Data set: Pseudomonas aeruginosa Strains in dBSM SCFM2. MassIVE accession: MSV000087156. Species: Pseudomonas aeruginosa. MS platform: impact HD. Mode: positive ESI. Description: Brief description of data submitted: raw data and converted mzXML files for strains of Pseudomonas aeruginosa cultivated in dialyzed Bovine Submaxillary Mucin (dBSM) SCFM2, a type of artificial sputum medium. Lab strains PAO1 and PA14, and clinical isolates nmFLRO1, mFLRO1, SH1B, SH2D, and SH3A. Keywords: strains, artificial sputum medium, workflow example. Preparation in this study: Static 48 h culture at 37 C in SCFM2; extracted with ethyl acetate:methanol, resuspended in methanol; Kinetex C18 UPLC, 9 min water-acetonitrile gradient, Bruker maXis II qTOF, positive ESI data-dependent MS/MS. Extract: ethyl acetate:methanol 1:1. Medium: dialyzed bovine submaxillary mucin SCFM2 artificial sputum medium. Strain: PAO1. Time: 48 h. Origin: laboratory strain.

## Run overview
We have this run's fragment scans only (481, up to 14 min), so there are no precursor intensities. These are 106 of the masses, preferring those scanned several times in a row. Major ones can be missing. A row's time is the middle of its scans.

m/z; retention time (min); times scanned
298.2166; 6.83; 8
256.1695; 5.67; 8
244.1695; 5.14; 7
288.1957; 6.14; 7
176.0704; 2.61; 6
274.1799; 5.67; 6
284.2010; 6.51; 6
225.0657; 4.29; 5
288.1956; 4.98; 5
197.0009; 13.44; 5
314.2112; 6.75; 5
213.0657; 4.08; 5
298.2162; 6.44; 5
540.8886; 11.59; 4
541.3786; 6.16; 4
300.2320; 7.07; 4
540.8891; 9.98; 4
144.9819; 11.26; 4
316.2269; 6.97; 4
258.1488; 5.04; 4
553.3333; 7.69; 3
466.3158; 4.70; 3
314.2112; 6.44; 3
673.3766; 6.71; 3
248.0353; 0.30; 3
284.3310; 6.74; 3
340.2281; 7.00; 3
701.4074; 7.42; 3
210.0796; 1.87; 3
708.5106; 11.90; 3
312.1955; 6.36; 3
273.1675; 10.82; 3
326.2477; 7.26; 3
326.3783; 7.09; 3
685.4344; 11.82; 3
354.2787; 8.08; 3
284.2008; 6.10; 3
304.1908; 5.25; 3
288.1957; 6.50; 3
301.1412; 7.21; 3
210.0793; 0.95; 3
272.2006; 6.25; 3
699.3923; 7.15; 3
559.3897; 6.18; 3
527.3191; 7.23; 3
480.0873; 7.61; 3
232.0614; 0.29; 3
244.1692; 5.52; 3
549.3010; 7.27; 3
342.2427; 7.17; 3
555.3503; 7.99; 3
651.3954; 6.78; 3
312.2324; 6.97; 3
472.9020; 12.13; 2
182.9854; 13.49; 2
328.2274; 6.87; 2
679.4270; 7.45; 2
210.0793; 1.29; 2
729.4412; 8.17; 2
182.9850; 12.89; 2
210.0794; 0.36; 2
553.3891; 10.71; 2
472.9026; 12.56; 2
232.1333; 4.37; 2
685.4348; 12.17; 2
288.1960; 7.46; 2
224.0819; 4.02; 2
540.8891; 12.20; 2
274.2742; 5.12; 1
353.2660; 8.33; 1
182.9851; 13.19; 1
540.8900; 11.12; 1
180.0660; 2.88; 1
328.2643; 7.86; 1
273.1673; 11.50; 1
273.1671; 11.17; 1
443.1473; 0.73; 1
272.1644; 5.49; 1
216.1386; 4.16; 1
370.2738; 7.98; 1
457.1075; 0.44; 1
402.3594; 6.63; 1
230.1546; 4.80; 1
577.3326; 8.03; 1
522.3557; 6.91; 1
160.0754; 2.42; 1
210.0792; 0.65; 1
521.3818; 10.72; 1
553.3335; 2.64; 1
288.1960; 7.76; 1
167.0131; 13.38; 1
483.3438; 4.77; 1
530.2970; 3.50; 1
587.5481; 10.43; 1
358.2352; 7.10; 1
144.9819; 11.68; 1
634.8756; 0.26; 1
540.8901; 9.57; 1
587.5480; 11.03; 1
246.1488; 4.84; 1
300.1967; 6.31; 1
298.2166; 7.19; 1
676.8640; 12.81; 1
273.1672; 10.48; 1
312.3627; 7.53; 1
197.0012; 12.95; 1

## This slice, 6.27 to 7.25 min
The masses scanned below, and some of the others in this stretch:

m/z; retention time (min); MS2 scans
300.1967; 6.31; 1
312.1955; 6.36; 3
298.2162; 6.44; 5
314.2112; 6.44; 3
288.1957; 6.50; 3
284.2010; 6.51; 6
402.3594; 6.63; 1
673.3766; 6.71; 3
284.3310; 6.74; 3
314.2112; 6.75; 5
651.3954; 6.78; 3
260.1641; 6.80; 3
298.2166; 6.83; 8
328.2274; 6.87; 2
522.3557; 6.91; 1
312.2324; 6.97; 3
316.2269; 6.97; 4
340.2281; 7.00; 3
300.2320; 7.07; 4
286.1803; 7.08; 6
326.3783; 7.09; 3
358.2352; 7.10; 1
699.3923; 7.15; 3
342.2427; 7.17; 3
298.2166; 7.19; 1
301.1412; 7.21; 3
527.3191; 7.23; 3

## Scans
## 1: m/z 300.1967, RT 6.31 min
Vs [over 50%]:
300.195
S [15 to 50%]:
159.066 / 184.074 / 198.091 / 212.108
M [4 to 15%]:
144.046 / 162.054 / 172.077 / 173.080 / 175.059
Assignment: No confident formula. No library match.

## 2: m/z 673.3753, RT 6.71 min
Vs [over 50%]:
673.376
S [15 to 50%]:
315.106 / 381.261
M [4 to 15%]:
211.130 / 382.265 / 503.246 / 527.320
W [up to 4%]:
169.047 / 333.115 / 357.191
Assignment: Tentatively Rha-Rha-C10-C10, CCCCCCCC(CC(=O)O)OC(=O)CC(CCCCCCC)OC1OC(C)C(O)C(O)C1OC1OC(C)C(O)C(O)C1O or a related isomer (C32H58O13, [M+Na]+). Class: Fatty Acyls.
Assigned peaks: 673.376 C32H58NaO13+ precursor; 381.261 C20H38NaO5+; 357.191 C18H29O7+; 333.115 C12H22NaO9+; 315.106 C12H20NaO8+; 211.130 C10H20NaO3+; 169.047 C6H10NaO4+

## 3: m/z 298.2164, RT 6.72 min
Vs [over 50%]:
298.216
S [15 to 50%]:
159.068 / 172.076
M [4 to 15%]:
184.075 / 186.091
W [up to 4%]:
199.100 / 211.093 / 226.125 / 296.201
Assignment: Tentatively CCCCCCCCC=CCc1cc(=O)c2ccccc2[nH]1 or a related isomer (C20H27NO, [M+H]+). Class: Quinolines and derivatives.
Assigned peaks: 298.216 C20H28NO+ precursor; 186.091 C12H12NO+; 184.075 C12H10NO+; 172.076 C11H10NO+; 159.068 C10H9NO+•

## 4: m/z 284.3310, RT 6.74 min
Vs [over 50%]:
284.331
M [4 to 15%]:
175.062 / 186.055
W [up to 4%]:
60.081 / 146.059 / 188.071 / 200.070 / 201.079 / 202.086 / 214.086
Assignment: Best ion formula, uncertain: C19H42N+.

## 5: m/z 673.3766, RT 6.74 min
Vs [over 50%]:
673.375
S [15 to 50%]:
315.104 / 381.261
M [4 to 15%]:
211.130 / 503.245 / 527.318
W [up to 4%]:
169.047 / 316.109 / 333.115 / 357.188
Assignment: Tentatively Rha-Rha-C10-C10, CCCCCCCC(CC(=O)O)OC(=O)CC(CCCCCCC)OC1OC(C)C(O)C(O)C1OC1OC(C)C(O)C(O)C1O or a related isomer (C32H58O13, [M+Na]+). Class: Fatty Acyls.
Assigned peaks: 673.375 C32H58NaO13+ precursor; 527.318 C26H48NaO9+; 503.245 C22H40NaO11+; 381.261 C20H38NaO5+; 357.188 C16H30NaO7+; 333.115 C12H22NaO9+; 315.104 C12H20NaO8+; 211.130 C10H20NaO3+; 169.047 C6H10NaO4+

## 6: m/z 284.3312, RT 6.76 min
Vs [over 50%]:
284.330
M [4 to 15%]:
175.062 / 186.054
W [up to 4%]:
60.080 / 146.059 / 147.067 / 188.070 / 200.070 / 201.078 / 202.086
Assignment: Best ion formula, uncertain: C19H42N+.

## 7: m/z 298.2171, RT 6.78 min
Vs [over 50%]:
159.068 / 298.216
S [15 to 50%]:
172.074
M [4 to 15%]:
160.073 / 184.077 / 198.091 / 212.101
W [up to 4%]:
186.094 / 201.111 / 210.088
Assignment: C20H28NO+; most likely C20H27NO as [M+H]+. No structure assigned. A better scan would help confirm this.
Assigned peaks: 298.216 C20H28NO+ precursor; 198.091 C13H12NO+; 159.068 C10H9NO+•
Candidates for C20H27NO [M+H]+, with the chance of each: 2-[(Z)-undec-4-enyl]-1H-quinolin-4-one, CCCCCCC=CCCCc1cc(=O)c2ccccc2[nH]1 (0.13); 2-undec-3-enyl-1H-quinolin-4-one, CCCCCCCC=CCCc1cc(=O)c2ccccc2[nH]1 (0.11); 3-ethyl-2-non-1-enyl-1H-quinolin-4-one, CCCCCCCC=Cc1[nH]c2ccccc2c(=O)c1CC (0.05); other (0.71)

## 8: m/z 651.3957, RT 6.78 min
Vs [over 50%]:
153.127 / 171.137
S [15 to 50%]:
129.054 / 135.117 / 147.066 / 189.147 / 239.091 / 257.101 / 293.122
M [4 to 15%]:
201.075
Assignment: Appears at about the same time as scan 2, and together they fit one molecule, C32H58O13, as [M+Na]+ there and [M+H]+ here. So this ion is probably C32H59O13+.
Assigned peaks: 293.122 C12H21O8+; 257.101 C12H17O6+; 239.091 C12H15O5+; 201.075 C9H13O5+; 171.137 C10H19O2+; 153.127 C10H17O+; 147.066 C6H11O4+; 135.117 C10H15+; 129.054 C6H9O3+
Candidates for C32H58O13 [M+H]+, with the chance of each: Rha-Rha-C10-C10, CCCCCCCC(CC(=O)O)OC(=O)CC(CCCCCCC)OC1OC(C)C(O)C(O)C1OC1OC(C)C(O)C(O)C1O (0.49); CCCCCCCC(CC(=O)O)OC(=O)CC(CCCCCCC)OC1OC(C)C(O)C(OC2OC(C)C(O)C(O)C2O)C1O (0.08); other (0.43)

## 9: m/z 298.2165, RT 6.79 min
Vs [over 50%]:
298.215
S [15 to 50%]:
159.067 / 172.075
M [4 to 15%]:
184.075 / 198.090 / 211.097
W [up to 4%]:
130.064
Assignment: Tentatively CCCCCCCCC=CCc1cc(=O)c2ccccc2[nH]1 or a related isomer (C20H27NO, [M+H]+). Class: Quinolines and derivatives.
Assigned peaks: 298.215 C20H28NO+ precursor; 184.075 C12H10NO+; 172.075 C11H10NO+; 159.067 C10H9NO+•

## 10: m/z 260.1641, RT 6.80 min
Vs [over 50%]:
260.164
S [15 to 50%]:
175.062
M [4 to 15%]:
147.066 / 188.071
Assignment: Tentatively 2-heptyl-3-hydroxy-4(1H)-Quinolone, CCCCCCCc1nc2ccccc2c(O)c1O or a related isomer (C16H21NO2, [M+H]+). Class: Quinolines and derivatives.
Assigned peaks: 260.164 C16H22NO2+ precursor; 175.062 C10H9NO2+•
Candidates for C16H21NO2 [M+H]+, with the chance of each: 2-heptyl-3-hydroxy-4(1H)-Quinolone, CCCCCCCc1nc2ccccc2c(O)c1O (0.37); 2-heptan-2-yl-3-hydroxy-1H-quinolin-4-one, CCCCCC(C)c1[nH]c2ccccc2c(=O)c1O (0.05); other (0.58)

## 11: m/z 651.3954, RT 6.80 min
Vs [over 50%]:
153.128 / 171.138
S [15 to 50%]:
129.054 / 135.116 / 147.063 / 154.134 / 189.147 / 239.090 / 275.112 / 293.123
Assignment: Comes out with scan 2, and the two masses fit one molecule, C32H58O13, as [M+Na]+ there and [M+H]+ here. So this ion is probably C32H59O13+.
Assigned peaks: 293.123 C12H21O8+; 275.112 C12H19O7+; 171.138 C10H19O2+; 153.128 C10H17O+; 135.116 C10H15+; 129.054 C6H9O3+
Candidates for C32H58O13 [M+H]+, with the chance of each: Rha-Rha-C10-C10, CCCCCCCC(CC(=O)O)OC(=O)CC(CCCCCCC)OC1OC(C)C(O)C(O)C1OC1OC(C)C(O)C(O)C1O (0.49); CCCCCCCC(CC(=O)O)OC(=O)CC(CCCCCCC)OC1OC(C)C(O)C(OC2OC(C)C(O)C(O)C2O)C1O (0.08); other (0.43)

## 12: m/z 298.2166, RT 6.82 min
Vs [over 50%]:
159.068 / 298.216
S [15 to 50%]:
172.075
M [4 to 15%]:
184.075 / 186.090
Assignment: Tentatively CCCCCCCCC=CCc1cc(=O)c2ccccc2[nH]1 or a related isomer (C20H27NO, [M+H]+). Class: Quinolines and derivatives.
Assigned peaks: 298.216 C20H28NO+ precursor; 184.075 C12H10NO+; 172.075 C11H10NO+; 159.068 C10H9NO+•

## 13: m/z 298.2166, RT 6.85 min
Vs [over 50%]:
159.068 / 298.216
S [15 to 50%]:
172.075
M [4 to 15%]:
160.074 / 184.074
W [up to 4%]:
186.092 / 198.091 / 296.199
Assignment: Tentatively CCCCCCCCC=CCc1cc(=O)c2ccccc2[nH]1 or a related isomer (C20H27NO, [M+H]+). Class: Quinolines and derivatives.
Assigned peaks: 298.216 C20H28NO+ precursor; 198.091 C13H12NO+; 172.075 C11H10NO+; 159.068 C10H9NO+•

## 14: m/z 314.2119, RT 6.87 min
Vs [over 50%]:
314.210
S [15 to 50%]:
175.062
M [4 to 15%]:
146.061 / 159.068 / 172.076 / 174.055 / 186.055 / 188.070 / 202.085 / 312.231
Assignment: C20H28NO2+; most likely C20H27NO2 as [M+H]+. No structure assigned. Class: Quinolines and derivatives.
Assigned peaks: 314.210 C20H28NO2+ precursor; 188.070 C11H10NO2+; 186.055 C11H8NO2+; 175.062 C10H9NO2+•; 174.055 C10H8NO2+; 172.076 C11H10NO+; 159.068 C10H9NO+•; 146.061 C9H8NO+
Candidates for C20H27NO2 [M+H]+, with the chance of each: 1-hydroxy-2-[(Z)-undec-4-enyl]quinolin-4-one, CCCCCCC=CCCCc1cc(=O)c2ccccc2n1O (0.22); CCCCCCC=CCCCc1[nH]c2ccccc2c(=O)c1O (in silico) (0.03); other (0.75)

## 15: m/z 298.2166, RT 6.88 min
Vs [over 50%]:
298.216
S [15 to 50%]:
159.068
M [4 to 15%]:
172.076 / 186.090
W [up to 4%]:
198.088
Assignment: Tentatively CCCCCCCCC=CCc1cc(=O)c2ccccc2[nH]1 or a related isomer (C20H27NO, [M+H]+). Class: Quinolines and derivatives.
Assigned peaks: 298.216 C20H28NO+ precursor; 172.076 C11H10NO+; 159.068 C10H9NO+•

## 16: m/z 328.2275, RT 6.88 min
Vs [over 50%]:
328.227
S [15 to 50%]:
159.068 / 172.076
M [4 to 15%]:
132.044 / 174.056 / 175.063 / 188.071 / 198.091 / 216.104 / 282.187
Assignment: C21H30NO2+; most likely C21H29NO2 as [M+H]+. No structure assigned. Class: Quinolines and derivatives.
Assigned peaks: 328.227 C21H30NO2+ precursor; 198.091 C13H12NO+; 188.071 C11H10NO2+; 175.063 C10H9NO2+•; 174.056 C10H8NO2+; 172.076 C11H10NO+; 159.068 C10H9NO+•; 132.044 C8H6NO+
Candidates for C21H29NO2 [M+H]+, with the chance of each: 1-hydroxy-3-methyl-2-[(E)-undec-2-enyl]quinolin-4-one, CCCCCCCCC=CCc1c(C)c(=O)c2ccccc2n1O (0.04); CCCCCCCC1OC1CCCc1cc(=O)c2ccccc2[nH]1 (in silico) (0.03); 1-(3-methyl-2-octylquinolin-4-yl)oxypropan-2-one, CCCCCCCCc1nc2ccccc2c(OCC(C)=O)c1C (0.03); other (0.90)

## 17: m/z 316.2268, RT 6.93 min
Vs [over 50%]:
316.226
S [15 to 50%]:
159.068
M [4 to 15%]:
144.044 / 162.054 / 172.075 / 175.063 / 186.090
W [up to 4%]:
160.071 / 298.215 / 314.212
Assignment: C20H30NO2+; most likely C20H29NO2 as [M+H]+. No structure assigned. Class: Quinolines and derivatives.
Assigned peaks: 316.226 C20H30NO2+ precursor; 186.090 C12H12NO+; 175.063 C10H9NO2+•; 172.075 C11H10NO+; 162.054 C9H8NO2+; 159.068 C10H9NO+•; 144.044 C9H6NO+
Candidates for C20H29NO2 [M+H]+, with the chance of each: CCCCCCCCCCCc1cc(O)c2ccccc2[n+]1[O-] (in silico) (0.13); other (0.87)

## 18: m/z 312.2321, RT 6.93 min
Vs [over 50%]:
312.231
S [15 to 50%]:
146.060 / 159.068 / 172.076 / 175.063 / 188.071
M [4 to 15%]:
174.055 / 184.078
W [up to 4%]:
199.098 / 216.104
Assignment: Best ion formula, uncertain: C21H30NO+.
Assigned peaks: 312.231 C21H30NO+ precursor; 172.076 C11H10NO+; 159.068 C10H9NO+•; 146.060 C9H8NO+
Candidates for C21H29NO [M+H]+, with the chance of each: 2-(3'-(2'-hexylcyclopropyl)propyl)-4-hydroxyquinoline, CCCCCCC1CC1CCCc1cc(=O)c2ccccc2[nH]1 (0.15); CCCCCCC=CCCCCc1cc(=O)c2ccccc2[nH]1 (in silico) (0.06); other (0.79)

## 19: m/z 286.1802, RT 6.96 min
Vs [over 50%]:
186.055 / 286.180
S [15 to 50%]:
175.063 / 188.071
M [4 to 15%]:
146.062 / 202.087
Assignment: C18H24NO2+; most likely C18H23NO2 as [M+H]+. No structure assigned. Class: Quinolines and derivatives.
Assigned peaks: 286.180 C18H24NO2+ precursor; 188.071 C11H10NO2+ (loss of C7H14); 186.055 C11H8NO2+; 175.063 C10H9NO2+•

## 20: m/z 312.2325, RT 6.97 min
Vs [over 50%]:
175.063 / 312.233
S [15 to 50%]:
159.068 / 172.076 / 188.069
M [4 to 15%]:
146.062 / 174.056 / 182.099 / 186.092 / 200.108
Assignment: Ion formula C21H30NO+; adduct and structure open. A better scan would help confirm this.

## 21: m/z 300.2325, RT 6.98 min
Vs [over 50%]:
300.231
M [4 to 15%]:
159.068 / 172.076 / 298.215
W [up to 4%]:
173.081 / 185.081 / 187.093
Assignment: Tentatively 2-Undecyl-4(1H)-quinolinone, CCCCCCCCCCCc1cc(=O)c2ccccc2[nH]1 or a related isomer (C20H29NO, [M+H]+). Class: Quinolines and derivatives.
Assigned peaks: 300.231 C20H30NO+ precursor; 172.076 C11H10NO+; 159.068 C10H9NO+•

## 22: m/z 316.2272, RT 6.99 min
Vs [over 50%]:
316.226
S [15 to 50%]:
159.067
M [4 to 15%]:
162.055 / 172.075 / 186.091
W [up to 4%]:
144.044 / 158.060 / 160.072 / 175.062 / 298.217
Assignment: C20H30NO2+; most likely C20H29NO2 as [M+H]+. No structure assigned. Class: Quinolines and derivatives.
Assigned peaks: 316.226 C20H30NO2+ precursor; 298.217 C20H28NO+ (loss of H2O); 186.091 C12H12NO+; 172.075 C11H10NO+; 162.055 C9H8NO2+; 159.067 C10H9NO+•; 158.060 C10H8NO+; 144.044 C9H6NO+
Candidates for C20H29NO2 [M+H]+, with the chance of each: CCCCCCCCCCCc1cc(O)c2ccccc2[n+]1[O-] (in silico) (0.13); other (0.87)

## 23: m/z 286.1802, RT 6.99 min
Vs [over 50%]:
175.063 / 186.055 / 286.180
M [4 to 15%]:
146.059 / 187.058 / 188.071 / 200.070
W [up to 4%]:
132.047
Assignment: Best ion formula, uncertain: C18H24NO2+.
Assigned peaks: 286.180 C18H24NO2+ precursor; 200.070 C12H10NO2+ (loss of C6H14); 188.071 C11H10NO2+ (loss of C7H14); 186.055 C11H8NO2+; 175.063 C10H9NO2+•; 146.059 C9H8NO+
Candidates for C18H23NO2 [M+H]+, with the chance of each: CCCCCCCC=Cc1[nH]c2ccccc2c(=O)c1O (in silico) (0.16); other (0.84)

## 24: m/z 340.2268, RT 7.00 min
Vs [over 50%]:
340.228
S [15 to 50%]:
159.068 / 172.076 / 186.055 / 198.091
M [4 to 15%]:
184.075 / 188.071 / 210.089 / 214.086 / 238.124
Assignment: Candidate ion formulas, none certain: C22H30NO2+ 0.82. If right, neutral C22H29NO2, [M+H]+. If C22H30NO2+: assigned ions: 214.086 C13H12NO2+, 198.091 C13H12NO+, 188.071 C11H10NO2+, 186.055 C11H8NO2+, 184.075 C12H10NO+, 172.076 C11H10NO+. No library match.

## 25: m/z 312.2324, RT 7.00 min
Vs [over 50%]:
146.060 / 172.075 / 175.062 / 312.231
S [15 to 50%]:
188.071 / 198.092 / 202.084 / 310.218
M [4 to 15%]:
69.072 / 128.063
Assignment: Ion formula C21H30NO+; adduct and structure open. A better scan would help confirm this.

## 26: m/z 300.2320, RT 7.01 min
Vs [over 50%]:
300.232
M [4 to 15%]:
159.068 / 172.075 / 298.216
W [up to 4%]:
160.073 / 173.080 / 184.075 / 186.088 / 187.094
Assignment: Tentatively 2-Undecyl-4(1H)-quinolinone, CCCCCCCCCCCc1cc(=O)c2ccccc2[nH]1 or a related isomer (C20H29NO, [M+H]+). Class: Quinolines and derivatives.
Assigned peaks: 300.232 C20H30NO+ precursor; 172.075 C11H10NO+; 159.068 C10H9NO+•

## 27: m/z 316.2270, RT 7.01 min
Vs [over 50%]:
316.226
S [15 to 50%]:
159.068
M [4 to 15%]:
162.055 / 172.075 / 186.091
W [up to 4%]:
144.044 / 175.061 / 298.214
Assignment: C20H30NO2+; most likely C20H29NO2 as [M+H]+. No structure assigned. Class: Quinolines and derivatives.
Assigned peaks: 316.226 C20H30NO2+ precursor; 186.091 C12H12NO+; 172.075 C11H10NO+; 162.055 C9H8NO2+; 159.068 C10H9NO+•; 144.044 C9H6NO+
Candidates for C20H29NO2 [M+H]+, with the chance of each: CCCCCCCCCCCc1cc(O)c2ccccc2[n+]1[O-] (in silico) (0.13); other (0.87)

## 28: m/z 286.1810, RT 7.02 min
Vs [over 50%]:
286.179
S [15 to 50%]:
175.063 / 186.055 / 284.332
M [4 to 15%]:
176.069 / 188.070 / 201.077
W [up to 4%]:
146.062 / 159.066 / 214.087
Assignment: C18H24NO2+; most likely C18H23NO2 as [M+H]+. No structure assigned. Class: Quinolines and derivatives.
Assigned peaks: 286.179 C18H24NO2+ precursor; 201.077 C12H11NO2+•; 188.070 C11H10NO2+ (loss of C7H14); 186.055 C11H8NO2+; 175.063 C10H9NO2+•
Candidates for C18H23NO2 [M+H]+, with the chance of each: 1-hydroxy-2-(non-1-en-1-yl)quinolin-4-one, CCCCCCCC=Cc1cc(=O)c2ccccc2n1O (0.25); CCCCCCCC=Cc1[nH]c2ccccc2c(=O)c1O (in silico) (0.11); other (0.64)

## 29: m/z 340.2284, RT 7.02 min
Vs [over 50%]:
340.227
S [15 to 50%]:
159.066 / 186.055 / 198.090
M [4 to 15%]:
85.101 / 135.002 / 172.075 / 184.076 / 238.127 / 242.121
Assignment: Fragments with one fitting formula: 85.101 C6H13+. No confident formula. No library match.

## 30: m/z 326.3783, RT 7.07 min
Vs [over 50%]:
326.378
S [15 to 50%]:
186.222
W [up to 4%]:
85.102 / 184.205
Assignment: Likely Didecyl-dimethylammonium, CCCCCCCCCC[N+](C)(C)CCCCCCCCCC or a close isomer (C22H48N, [M]+). Class: Organonitrogen compounds.
Assigned peaks: 326.378 C22H48N+ precursor; 186.222 C12H28N+; 184.205 C12H26N+; 85.102 C6H13+

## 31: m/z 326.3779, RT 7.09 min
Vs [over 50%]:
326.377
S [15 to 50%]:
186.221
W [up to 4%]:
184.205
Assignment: Likely Didecyl-dimethylammonium, CCCCCCCCCC[N+](C)(C)CCCCCCCCCC or a close isomer (C22H48N, [M]+). Class: Organonitrogen compounds. A better scan would help confirm this.
Assigned peaks: 326.377 C22H48N+ precursor; 186.221 C12H28N+; 184.205 C12H26N+

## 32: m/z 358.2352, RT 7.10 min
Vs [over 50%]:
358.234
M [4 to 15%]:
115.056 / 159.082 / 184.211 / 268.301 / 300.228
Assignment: C20H33NNaO3+; most likely C20H33NO3 as [M+Na]+. No structure assigned.

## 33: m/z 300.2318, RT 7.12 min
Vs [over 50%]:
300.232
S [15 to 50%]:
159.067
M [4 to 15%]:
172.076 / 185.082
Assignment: C20H30NO+; most likely C20H29NO as [M+H]+. No structure assigned. Class: Quinolines and derivatives.
Assigned peaks: 300.232 C20H30NO+ precursor; 172.076 C11H10NO+; 159.067 C10H9NO+•
Candidates for C20H29NO [M+H]+, with the chance of each: 1-methyl-2-n-decylquinolin-4(1h)-one, CCCCCCCCCCc1cc(=O)c2ccccc2n1C (0.17); 2-Undecyl-4(1H)-quinolinone, CCCCCCCCCCCc1cc(=O)c2ccccc2[nH]1 (0.13); 1-ethyl-2-nonylquinolin-4-one, CCCCCCCCCc1cc(=O)c2ccccc2n1CC (0.04); other (0.66)

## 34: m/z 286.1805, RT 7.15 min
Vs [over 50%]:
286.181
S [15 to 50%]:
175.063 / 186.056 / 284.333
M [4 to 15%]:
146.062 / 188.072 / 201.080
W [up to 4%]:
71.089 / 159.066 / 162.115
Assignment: C18H24NO2+; most likely C18H23NO2 as [M+H]+. No structure assigned. Class: Quinolines and derivatives. A better scan would help confirm this.
Assigned peaks: 286.181 C18H24NO2+ precursor; 186.056 C11H8NO2+; 175.063 C10H9NO2+•
Candidates for C18H23NO2 [M+H]+, with the chance of each: 1-hydroxy-2-(non-1-en-1-yl)quinolin-4-one, CCCCCCCC=Cc1cc(=O)c2ccccc2n1O (0.28); CCCCCCCC=Cc1[nH]c2ccccc2c(=O)c1O (in silico) (0.10); other (0.62)

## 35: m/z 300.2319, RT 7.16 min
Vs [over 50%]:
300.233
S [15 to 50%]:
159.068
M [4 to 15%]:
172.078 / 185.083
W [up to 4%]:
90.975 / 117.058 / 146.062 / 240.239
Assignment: C20H30NO+; most likely C20H29NO as [M+H]+. No structure assigned. Class: Quinolines and derivatives. A better scan would help confirm this.
Assigned peaks: 300.233 C20H30NO+ precursor; 159.068 C10H9NO+•
Candidates for C20H29NO [M+H]+, with the chance of each: 1-methyl-2-n-decylquinolin-4(1h)-one, CCCCCCCCCCc1cc(=O)c2ccccc2n1C (0.30); 2-Undecyl-4(1H)-quinolinone, CCCCCCCCCCCc1cc(=O)c2ccccc2[nH]1 (0.08); other (0.62)

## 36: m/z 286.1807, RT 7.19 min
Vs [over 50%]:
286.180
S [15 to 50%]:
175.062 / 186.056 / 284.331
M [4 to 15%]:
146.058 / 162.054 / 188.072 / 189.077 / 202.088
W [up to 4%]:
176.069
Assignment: Best ion formula, uncertain: C18H24NO2+. A better scan would help confirm this.

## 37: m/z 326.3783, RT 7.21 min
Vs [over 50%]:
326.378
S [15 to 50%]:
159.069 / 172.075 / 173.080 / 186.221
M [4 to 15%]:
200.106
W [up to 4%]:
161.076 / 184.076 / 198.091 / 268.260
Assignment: Best ion formula, uncertain: C22H48N+.

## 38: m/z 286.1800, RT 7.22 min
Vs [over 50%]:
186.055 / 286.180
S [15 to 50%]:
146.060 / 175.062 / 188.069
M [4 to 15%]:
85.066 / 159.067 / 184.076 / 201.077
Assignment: C18H24NO2+; most likely C18H23NO2 as [M+H]+. No structure assigned. Class: Quinolines and derivatives.
Assigned peaks: 286.180 C18H24NO2+ precursor; 186.055 C11H8NO2+; 184.076 C12H10NO+; 175.062 C10H9NO2+•; 159.067 C10H9NO+•; 146.060 C9H8NO+

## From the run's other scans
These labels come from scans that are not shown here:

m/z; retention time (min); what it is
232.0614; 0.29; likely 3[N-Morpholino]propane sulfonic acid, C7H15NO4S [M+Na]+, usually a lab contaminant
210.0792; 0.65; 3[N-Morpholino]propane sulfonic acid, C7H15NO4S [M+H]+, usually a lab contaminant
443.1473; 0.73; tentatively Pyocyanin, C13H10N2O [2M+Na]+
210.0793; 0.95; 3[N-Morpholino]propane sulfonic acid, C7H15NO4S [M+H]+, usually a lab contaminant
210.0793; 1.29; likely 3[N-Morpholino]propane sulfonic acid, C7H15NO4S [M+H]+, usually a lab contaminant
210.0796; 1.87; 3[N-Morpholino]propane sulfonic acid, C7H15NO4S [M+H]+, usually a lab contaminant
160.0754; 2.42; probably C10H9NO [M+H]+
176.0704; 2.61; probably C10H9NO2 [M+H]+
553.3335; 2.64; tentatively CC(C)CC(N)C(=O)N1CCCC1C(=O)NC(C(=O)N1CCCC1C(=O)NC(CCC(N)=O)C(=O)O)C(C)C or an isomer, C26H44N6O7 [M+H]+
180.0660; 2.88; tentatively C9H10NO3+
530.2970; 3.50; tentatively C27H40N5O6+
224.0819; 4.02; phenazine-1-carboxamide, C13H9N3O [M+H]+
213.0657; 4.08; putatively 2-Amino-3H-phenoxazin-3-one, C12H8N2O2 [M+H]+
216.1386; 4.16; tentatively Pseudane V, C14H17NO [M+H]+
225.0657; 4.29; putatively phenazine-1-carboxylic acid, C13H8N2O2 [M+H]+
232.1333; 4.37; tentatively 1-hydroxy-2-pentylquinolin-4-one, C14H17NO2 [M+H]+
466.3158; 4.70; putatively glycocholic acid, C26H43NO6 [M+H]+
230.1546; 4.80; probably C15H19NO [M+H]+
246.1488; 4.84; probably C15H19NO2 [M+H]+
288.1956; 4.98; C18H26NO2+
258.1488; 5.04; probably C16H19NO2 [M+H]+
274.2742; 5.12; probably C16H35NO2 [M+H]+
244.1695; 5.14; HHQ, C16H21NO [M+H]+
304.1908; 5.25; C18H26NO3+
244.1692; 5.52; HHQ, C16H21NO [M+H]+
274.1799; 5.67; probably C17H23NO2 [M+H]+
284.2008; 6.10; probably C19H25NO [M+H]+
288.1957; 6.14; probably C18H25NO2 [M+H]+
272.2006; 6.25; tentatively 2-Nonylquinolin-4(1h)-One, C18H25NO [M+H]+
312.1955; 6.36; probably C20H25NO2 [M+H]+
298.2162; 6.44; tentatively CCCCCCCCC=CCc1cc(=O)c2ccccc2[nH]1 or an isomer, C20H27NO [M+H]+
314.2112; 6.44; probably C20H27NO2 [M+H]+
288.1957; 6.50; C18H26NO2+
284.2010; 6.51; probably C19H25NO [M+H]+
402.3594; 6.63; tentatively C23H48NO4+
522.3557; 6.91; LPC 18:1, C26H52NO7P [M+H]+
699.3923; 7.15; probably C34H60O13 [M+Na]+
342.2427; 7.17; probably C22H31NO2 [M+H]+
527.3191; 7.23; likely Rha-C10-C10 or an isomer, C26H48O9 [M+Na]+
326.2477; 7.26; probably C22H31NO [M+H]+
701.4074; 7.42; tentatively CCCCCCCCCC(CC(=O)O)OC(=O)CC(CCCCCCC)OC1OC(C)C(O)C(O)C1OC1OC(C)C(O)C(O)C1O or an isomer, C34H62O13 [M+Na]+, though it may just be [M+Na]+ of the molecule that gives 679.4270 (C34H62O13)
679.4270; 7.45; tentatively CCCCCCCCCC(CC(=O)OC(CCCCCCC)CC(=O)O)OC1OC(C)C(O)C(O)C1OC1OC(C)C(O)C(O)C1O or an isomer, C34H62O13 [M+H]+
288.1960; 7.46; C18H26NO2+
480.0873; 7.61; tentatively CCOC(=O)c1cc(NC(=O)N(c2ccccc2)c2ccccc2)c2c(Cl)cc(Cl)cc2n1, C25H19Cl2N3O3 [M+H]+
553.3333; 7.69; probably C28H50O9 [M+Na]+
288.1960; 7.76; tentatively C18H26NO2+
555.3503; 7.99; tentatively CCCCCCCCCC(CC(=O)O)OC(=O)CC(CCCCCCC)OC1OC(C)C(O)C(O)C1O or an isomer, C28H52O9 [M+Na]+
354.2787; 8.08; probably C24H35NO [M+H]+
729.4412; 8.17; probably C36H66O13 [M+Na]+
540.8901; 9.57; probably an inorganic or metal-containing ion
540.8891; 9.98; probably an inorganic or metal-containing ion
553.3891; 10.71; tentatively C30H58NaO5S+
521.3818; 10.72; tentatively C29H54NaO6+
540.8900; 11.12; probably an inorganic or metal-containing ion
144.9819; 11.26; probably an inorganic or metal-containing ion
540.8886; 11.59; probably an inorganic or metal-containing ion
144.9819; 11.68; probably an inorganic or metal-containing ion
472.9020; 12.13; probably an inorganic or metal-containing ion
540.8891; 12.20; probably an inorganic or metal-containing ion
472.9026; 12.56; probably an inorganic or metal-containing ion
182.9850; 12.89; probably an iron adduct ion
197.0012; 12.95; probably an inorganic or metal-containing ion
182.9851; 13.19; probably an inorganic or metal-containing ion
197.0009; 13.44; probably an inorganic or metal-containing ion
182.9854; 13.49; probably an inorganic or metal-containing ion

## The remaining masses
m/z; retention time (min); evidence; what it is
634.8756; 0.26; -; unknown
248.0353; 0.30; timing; probably [M+K]+ of the molecule that gives 232.0614 (likely 3[N-Morpholino]propane sulfonic acid), usually a lab contaminant
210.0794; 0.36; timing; probably [M+H]+ of the molecule that gives 232.0614 (likely 3[N-Morpholino]propane sulfonic acid), usually a lab contaminant
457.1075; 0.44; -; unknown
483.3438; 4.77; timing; probably [M+NH4]+ of the molecule that gives 466.3158 (putatively glycocholic acid)
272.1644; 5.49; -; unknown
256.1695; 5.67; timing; probably [M+H-H2O]+ of the molecule that gives 274.1799 (C17H23NO2)
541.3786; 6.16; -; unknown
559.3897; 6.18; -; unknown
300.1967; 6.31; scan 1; unknown
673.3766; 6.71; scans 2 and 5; tentatively Rha-Rha-C10-C10 or an isomer, C32H58O13 [M+Na]+
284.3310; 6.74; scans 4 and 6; tentatively C19H42N+
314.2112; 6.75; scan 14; probably C20H27NO2 [M+H]+
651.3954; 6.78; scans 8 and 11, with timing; probably [M+H]+ of the molecule that gives 673.3766 (tentatively Rha-Rha-C10-C10 or an isomer)
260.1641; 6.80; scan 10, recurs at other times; tentatively 2-heptyl-3-hydroxy-4(1H)-Quinolone or an isomer, C16H21NO2 [M+H]+ (perhaps background, or a peak's tail)
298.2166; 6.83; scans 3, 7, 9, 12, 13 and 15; tentatively CCCCCCCCC=CCc1cc(=O)c2ccccc2[nH]1 or an isomer, C20H27NO [M+H]+
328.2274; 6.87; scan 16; probably C21H29NO2 [M+H]+
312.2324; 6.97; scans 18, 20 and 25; tentatively C21H30NO+
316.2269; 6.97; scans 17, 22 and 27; probably C20H29NO2 [M+H]+
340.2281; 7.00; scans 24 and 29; unknown
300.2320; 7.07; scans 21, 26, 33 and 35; tentatively 2-Undecyl-4(1H)-quinolinone or an isomer, C20H29NO [M+H]+
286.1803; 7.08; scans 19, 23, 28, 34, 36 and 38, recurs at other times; probably C18H23NO2 [M+H]+ (perhaps background, or a peak's tail)
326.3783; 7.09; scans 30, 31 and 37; likely Didecyl-dimethylammonium or an isomer, C22H48N [M]+, usually a lab contaminant
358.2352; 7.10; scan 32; probably C20H33NO3 [M+Na]+
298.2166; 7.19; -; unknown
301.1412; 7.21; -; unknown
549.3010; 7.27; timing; probably [M+2Na-H]+ of the molecule that gives 527.3191 (likely Rha-C10-C10 or an isomer)
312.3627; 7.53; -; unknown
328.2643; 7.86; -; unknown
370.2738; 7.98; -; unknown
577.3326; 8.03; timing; probably [M+2Na-H]+ of the molecule that gives 555.3503 (C28H52O9)
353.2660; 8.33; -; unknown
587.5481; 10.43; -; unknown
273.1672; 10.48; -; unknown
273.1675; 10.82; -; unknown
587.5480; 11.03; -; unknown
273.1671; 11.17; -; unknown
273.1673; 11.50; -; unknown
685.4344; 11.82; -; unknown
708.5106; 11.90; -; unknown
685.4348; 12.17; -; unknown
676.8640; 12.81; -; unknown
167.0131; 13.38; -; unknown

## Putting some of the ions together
- At 0.29 min, 3 masses probably come from one molecule, likely 3[N-Morpholino]propane sulfonic acid (C7H15NO4S), usually a lab contaminant: 232.0614 [M+Na]+, 210.0794 [M+H]+ and 248.0353 [M+K]+.
- At 4.70 min, 2 masses probably come from one molecule, putatively glycocholic acid (C26H43NO6): 466.3158 [M+H]+ and 483.3438 [M+NH4]+.
- At 5.67 min, 2 masses probably come from one molecule, C17H23NO2: 274.1799 [M+H]+ and 256.1695 [M+H-H2O]+.
- At 6.71 min, 2 masses probably come from one molecule, tentatively Rha-Rha-C10-C10 or an isomer (C32H58O13): 673.3766 [M+Na]+ and 651.3954 [M+H]+.
- At 7.23 min, 2 masses probably come from one molecule, likely Rha-C10-C10 or an isomer (C26H48O9): 527.3191 [M+Na]+ and 549.3010 [M+2Na-H]+.
- At 7.99 min, 2 masses probably come from one molecule, tentatively CCCCCCCCCC(CC(=O)O)OC(=O)CC(CCCCCCC)OC1OC(C)C(O)C(O)C1O or an isomer (C28H52O9): 555.3503 [M+Na]+ and 577.3326 [M+2Na-H]+.